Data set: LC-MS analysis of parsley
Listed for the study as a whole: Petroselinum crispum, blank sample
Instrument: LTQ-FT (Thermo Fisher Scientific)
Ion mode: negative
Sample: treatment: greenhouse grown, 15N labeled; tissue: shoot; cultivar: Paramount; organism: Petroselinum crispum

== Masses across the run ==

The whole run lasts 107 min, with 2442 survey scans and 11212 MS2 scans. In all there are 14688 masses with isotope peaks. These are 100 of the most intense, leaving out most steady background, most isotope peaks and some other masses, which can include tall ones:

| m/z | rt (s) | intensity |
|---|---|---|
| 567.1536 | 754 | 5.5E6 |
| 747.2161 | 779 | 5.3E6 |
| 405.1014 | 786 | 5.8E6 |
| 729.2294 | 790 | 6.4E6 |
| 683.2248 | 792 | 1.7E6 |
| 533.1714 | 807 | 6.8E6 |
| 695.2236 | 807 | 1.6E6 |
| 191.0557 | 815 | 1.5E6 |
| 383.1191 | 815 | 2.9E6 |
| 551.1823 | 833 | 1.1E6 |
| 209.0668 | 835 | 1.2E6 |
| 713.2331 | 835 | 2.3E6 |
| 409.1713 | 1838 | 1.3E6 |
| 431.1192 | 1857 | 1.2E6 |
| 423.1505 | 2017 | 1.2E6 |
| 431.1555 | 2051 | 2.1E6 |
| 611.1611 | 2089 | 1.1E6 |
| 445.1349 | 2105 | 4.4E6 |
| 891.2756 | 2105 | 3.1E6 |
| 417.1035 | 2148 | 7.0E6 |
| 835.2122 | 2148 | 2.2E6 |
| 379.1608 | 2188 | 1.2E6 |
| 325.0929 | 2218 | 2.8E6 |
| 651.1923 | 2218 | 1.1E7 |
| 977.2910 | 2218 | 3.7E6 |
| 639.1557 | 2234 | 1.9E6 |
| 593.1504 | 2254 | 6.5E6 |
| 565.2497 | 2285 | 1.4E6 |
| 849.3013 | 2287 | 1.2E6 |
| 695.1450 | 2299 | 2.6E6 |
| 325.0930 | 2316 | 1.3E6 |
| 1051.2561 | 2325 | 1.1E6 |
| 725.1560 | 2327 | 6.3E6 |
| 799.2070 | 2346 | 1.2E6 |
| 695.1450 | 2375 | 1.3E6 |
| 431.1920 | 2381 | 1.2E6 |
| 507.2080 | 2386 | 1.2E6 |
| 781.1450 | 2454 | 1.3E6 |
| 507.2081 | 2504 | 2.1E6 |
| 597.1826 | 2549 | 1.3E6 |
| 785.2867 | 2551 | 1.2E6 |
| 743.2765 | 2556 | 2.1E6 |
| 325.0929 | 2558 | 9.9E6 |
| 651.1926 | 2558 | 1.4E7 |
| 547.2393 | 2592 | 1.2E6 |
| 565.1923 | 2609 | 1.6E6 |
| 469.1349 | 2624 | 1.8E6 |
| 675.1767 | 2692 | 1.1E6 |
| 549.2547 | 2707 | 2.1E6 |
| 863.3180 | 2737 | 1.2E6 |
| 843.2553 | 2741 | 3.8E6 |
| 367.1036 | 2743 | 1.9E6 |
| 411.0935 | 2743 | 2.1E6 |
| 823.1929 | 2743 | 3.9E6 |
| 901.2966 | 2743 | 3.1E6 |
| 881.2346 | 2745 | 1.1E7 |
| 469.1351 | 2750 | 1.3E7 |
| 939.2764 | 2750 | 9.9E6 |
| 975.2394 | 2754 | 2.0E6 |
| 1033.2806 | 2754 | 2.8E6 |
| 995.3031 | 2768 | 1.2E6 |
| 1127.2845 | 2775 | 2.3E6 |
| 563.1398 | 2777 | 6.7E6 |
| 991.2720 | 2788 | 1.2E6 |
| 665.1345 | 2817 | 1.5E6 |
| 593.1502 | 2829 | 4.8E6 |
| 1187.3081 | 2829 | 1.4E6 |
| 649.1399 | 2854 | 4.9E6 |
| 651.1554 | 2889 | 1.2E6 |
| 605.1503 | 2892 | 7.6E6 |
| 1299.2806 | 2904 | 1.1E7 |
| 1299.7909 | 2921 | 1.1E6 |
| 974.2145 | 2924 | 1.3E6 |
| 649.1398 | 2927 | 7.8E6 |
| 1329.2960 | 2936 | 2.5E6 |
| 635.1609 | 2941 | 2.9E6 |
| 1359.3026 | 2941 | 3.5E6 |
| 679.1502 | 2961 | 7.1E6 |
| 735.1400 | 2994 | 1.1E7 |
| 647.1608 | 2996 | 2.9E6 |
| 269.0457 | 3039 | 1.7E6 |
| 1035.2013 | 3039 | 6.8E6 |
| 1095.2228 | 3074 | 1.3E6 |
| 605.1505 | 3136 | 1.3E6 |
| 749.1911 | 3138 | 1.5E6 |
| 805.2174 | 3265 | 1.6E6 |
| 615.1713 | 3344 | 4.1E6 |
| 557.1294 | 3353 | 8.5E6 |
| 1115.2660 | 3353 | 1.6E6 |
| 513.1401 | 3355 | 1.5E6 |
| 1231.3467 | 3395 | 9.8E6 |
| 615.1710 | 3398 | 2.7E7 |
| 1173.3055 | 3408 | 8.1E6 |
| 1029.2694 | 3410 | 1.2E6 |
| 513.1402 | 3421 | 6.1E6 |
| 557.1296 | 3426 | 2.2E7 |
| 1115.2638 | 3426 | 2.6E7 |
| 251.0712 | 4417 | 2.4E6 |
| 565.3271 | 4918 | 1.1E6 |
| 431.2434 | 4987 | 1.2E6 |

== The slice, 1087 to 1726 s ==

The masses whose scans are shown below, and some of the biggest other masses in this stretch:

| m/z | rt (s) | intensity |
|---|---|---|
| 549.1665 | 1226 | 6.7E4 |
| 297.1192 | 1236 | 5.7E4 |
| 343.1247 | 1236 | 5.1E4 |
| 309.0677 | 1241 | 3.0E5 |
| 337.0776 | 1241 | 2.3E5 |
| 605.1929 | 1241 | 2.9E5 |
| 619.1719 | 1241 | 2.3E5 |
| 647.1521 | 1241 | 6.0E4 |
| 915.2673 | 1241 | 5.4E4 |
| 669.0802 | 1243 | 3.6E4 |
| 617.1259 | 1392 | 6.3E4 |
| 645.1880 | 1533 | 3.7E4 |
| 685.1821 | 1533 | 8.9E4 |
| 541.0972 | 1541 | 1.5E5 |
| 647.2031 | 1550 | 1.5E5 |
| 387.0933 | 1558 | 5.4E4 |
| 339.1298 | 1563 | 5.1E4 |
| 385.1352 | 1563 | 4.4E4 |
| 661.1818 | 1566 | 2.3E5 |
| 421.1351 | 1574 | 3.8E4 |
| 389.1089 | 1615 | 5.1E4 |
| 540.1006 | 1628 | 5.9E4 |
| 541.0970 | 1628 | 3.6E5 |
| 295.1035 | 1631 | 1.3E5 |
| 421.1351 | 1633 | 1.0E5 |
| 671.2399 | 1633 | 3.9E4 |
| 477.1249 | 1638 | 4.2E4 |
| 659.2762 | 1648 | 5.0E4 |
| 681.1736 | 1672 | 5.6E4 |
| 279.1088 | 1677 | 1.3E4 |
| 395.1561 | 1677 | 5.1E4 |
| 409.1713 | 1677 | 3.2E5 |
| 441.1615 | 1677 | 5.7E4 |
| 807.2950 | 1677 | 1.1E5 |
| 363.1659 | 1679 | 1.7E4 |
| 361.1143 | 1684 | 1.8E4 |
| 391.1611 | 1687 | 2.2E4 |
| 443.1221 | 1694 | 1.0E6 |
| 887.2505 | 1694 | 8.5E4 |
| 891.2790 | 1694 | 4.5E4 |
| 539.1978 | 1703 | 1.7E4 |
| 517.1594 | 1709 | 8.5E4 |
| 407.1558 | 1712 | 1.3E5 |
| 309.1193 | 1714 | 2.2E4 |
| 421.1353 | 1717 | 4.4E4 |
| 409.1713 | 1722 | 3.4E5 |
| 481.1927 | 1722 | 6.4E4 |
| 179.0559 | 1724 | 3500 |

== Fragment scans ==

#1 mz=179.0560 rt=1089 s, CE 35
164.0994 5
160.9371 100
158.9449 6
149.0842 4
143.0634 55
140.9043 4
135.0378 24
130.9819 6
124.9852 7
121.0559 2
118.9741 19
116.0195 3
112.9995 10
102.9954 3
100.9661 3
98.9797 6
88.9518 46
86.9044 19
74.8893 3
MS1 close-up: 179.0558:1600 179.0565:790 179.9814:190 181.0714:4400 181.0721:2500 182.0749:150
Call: Best ion formula, uncertain: C6H11O6-. Some main peaks are unassigned, so the spectrum may be mixed.

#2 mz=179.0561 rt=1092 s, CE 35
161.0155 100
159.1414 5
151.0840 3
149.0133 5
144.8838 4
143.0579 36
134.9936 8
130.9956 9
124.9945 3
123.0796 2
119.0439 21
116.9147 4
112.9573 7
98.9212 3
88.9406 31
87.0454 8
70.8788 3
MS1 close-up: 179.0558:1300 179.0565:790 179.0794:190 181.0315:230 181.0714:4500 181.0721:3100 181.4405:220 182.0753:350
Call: Best ion formula, uncertain: C6H11O6-. Some main peaks are unassigned, so the spectrum may be mixed.

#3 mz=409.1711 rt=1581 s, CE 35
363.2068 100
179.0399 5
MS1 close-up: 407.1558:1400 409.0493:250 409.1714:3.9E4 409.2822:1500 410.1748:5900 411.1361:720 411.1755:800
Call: Ion formula C17H29O11-; adduct and structure open. A better scan would help confirm this. Some main peaks are unassigned, so the spectrum may be mixed.

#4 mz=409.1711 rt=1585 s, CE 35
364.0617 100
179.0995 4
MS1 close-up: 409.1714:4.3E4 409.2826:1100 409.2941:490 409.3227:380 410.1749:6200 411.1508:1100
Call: Best ion formula, uncertain: C17H29O11-. A better scan would help confirm this. Some main peaks are unassigned, so the spectrum may be mixed.

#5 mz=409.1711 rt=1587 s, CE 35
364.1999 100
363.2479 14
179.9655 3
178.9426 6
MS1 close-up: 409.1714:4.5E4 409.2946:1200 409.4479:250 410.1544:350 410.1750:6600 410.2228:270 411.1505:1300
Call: Best ion formula, uncertain: C17H29O11-. A better scan would help confirm this. Some main peaks are unassigned, so the spectrum may be mixed.

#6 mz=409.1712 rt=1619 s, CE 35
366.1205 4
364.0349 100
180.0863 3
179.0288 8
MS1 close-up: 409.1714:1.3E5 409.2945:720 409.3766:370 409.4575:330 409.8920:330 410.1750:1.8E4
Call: Ion formula C17H29O11-; adduct and structure open. A better scan would help confirm this. Some main peaks are unassigned, so the spectrum may be mixed.

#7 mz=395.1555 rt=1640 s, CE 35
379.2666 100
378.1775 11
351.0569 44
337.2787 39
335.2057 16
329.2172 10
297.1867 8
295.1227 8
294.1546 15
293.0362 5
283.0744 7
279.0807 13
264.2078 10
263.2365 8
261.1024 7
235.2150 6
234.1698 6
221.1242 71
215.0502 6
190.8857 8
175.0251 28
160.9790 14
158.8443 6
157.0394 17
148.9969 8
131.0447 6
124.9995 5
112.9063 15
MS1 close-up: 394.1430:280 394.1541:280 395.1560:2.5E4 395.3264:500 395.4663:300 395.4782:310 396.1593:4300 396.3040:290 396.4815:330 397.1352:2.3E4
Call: Best ion formula, uncertain: C16H27O11-. Another ion of the same compound would help confirm this. Some main peaks are unassigned, so the spectrum may be mixed.

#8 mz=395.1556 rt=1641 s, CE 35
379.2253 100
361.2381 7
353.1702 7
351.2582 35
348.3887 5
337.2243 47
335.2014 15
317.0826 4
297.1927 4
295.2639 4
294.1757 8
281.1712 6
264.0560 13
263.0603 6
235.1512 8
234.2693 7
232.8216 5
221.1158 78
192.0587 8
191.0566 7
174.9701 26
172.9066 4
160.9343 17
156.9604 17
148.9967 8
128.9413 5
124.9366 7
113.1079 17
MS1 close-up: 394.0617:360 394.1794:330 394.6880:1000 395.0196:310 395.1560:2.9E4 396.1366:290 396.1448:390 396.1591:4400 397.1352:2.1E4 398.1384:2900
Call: Best ion formula, uncertain: C16H27O11-. Another ion of the same compound would help confirm this. Some main peaks are unassigned, so the spectrum may be mixed.

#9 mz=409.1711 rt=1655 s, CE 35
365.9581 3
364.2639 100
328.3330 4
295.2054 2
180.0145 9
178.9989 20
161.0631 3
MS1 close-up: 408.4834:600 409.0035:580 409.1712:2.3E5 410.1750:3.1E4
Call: Ion formula C17H29O11-; adduct and structure open. A better scan would help confirm this. Some main peaks are unassigned, so the spectrum may be mixed.

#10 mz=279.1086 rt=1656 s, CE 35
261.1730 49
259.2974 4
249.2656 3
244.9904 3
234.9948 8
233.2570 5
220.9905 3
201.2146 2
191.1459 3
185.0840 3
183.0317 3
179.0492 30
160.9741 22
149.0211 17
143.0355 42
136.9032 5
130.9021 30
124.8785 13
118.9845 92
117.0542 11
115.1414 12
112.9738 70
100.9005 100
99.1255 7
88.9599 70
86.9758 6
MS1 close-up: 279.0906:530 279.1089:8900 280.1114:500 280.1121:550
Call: Best ion formula, uncertain: C11H19O8-. Another ion of the same compound would help confirm this. Some main peaks are unassigned, so the spectrum may be mixed.

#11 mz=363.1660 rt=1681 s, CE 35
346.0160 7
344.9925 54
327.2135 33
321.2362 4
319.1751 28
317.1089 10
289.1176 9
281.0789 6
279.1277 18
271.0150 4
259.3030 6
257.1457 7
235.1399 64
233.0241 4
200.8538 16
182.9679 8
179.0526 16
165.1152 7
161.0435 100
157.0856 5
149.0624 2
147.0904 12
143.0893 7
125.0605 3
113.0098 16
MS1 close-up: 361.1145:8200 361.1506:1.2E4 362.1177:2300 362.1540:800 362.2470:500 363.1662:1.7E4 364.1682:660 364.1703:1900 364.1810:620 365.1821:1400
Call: Best ion formula, uncertain: C16H27O9-. Another ion of the same compound would help confirm this. Some main peaks are unassigned, so the spectrum may be mixed.

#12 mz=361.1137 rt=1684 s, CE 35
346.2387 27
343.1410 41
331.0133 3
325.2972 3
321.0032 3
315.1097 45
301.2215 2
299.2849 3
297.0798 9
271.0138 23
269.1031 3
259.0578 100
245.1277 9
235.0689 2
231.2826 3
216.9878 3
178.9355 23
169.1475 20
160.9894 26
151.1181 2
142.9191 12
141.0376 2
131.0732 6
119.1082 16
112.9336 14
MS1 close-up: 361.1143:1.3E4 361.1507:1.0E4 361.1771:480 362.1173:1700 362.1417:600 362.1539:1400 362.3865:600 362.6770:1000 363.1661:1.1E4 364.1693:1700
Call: Best ion formula, uncertain: C15H21O10-. Some main peaks are unassigned, so the spectrum may be mixed. The spectrum may be mixed.

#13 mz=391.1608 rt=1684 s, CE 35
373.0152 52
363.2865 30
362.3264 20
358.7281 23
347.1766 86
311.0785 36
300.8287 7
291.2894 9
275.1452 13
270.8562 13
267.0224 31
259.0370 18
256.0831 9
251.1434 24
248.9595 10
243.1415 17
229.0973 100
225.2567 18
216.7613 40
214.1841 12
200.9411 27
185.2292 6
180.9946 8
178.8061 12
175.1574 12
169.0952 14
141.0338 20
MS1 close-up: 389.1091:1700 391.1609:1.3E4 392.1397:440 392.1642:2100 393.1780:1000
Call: Best ion formula, uncertain: C17H27O10-. Some main peaks are unassigned, so the spectrum may be mixed.

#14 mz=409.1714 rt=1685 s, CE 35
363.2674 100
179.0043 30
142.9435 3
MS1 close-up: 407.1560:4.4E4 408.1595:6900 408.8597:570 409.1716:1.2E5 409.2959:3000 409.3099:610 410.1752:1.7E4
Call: Ion formula C17H29O11-; adduct and structure open. A better scan would help confirm this. Some main peaks are unassigned, so the spectrum may be mixed.

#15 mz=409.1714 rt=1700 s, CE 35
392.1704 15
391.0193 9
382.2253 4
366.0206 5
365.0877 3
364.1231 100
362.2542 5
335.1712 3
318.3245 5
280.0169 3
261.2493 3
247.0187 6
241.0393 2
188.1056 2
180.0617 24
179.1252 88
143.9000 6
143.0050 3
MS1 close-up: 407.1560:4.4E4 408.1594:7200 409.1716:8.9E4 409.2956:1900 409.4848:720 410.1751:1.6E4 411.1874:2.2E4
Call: Best ion formula, uncertain: C17H29O11-. A better scan would help confirm this. Some main peaks are unassigned, so the spectrum may be mixed.

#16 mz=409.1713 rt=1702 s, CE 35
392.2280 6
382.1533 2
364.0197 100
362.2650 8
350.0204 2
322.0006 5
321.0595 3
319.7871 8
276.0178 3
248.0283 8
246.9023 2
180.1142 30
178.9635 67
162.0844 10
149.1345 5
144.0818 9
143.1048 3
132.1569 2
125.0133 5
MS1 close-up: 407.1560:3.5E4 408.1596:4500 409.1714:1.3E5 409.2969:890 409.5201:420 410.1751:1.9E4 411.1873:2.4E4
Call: Best ion formula, uncertain: C17H29O11-. A better scan would help confirm this. Some main peaks are unassigned, so the spectrum may be mixed.

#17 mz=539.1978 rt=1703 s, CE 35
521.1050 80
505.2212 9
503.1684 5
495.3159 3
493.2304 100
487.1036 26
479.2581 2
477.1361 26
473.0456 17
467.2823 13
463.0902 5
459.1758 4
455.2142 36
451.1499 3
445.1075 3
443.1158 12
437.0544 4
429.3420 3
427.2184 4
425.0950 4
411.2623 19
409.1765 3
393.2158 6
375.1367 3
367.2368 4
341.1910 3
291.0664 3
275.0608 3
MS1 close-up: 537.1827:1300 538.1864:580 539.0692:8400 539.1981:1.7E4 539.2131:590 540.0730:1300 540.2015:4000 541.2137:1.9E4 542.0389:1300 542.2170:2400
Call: Best ion formula, uncertain: C22H35O15-. A better scan would help confirm this. Some main peaks are unassigned, so the spectrum may be mixed.

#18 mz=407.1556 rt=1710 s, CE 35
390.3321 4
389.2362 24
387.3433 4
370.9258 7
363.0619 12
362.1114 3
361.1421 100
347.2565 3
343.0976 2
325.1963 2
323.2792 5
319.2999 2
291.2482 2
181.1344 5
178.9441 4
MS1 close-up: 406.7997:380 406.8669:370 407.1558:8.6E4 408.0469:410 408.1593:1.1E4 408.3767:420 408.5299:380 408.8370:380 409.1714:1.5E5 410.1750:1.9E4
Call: Best ion formula, uncertain: C17H27O11-. A better scan would help confirm this. Some main peaks are unassigned, so the spectrum may be mixed.

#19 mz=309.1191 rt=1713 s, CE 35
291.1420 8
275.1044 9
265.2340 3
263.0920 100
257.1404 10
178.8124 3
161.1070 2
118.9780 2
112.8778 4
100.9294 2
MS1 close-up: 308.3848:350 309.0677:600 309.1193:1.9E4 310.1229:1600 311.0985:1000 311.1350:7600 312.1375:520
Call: Tentative formulas, best first: C13H17N4O5- 0.08.

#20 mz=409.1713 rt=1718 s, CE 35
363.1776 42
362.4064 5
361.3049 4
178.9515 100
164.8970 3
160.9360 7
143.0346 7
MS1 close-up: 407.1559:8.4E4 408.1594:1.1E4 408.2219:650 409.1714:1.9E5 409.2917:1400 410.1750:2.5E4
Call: Best ion formula, uncertain: C17H29O11-. A better scan would help confirm this. Some main peaks are unassigned, so the spectrum may be mixed.

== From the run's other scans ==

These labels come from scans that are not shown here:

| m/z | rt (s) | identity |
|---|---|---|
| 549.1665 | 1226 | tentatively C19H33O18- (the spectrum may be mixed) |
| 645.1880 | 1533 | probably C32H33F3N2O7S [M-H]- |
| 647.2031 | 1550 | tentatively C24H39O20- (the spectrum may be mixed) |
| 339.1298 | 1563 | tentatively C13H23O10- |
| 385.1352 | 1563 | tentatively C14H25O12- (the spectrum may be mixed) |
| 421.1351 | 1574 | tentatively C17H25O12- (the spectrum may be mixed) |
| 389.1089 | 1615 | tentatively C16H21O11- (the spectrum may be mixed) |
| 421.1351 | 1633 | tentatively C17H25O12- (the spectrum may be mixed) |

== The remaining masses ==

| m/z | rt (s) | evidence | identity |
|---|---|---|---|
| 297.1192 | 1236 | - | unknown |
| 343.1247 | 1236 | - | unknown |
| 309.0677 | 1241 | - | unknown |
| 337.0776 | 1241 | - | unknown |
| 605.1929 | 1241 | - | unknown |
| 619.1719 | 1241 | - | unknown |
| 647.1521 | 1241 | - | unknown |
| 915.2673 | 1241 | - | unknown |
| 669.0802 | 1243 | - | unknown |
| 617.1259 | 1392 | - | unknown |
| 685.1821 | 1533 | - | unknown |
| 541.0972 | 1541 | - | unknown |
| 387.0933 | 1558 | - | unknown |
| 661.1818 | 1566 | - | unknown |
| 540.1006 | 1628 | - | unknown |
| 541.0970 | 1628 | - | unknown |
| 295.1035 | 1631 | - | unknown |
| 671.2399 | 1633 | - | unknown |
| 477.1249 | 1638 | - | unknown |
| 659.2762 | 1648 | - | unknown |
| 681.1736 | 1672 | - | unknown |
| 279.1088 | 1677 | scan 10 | tentatively C11H19O8- (the spectrum may be mixed) |
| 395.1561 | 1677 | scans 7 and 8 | tentatively C16H27O11- (the spectrum may be mixed) |
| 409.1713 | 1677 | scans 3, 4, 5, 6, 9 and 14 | probably C17H29O11- (the spectrum may be mixed) |
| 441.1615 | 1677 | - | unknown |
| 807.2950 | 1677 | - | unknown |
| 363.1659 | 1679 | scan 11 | tentatively C16H27O9- (the spectrum may be mixed) |
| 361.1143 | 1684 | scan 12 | tentatively C15H21O10- (the spectrum may be mixed) |
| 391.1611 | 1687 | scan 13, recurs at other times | tentatively C17H27O10- (the spectrum may be mixed) (perhaps background, or a peak's tail) |
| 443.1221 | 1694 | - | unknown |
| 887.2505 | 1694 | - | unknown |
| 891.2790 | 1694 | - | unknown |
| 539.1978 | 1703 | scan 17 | tentatively C22H35O15- (the spectrum may be mixed) |
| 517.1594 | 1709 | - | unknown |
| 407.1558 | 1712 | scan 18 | tentatively C17H27O11- (the spectrum may be mixed) |
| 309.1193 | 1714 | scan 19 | unknown |
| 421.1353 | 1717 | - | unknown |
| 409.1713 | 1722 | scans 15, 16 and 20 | tentatively C17H29O11- (the spectrum may be mixed) |
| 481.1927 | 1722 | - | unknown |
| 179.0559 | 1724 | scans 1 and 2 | tentatively C6H11O6- (the spectrum may be mixed) |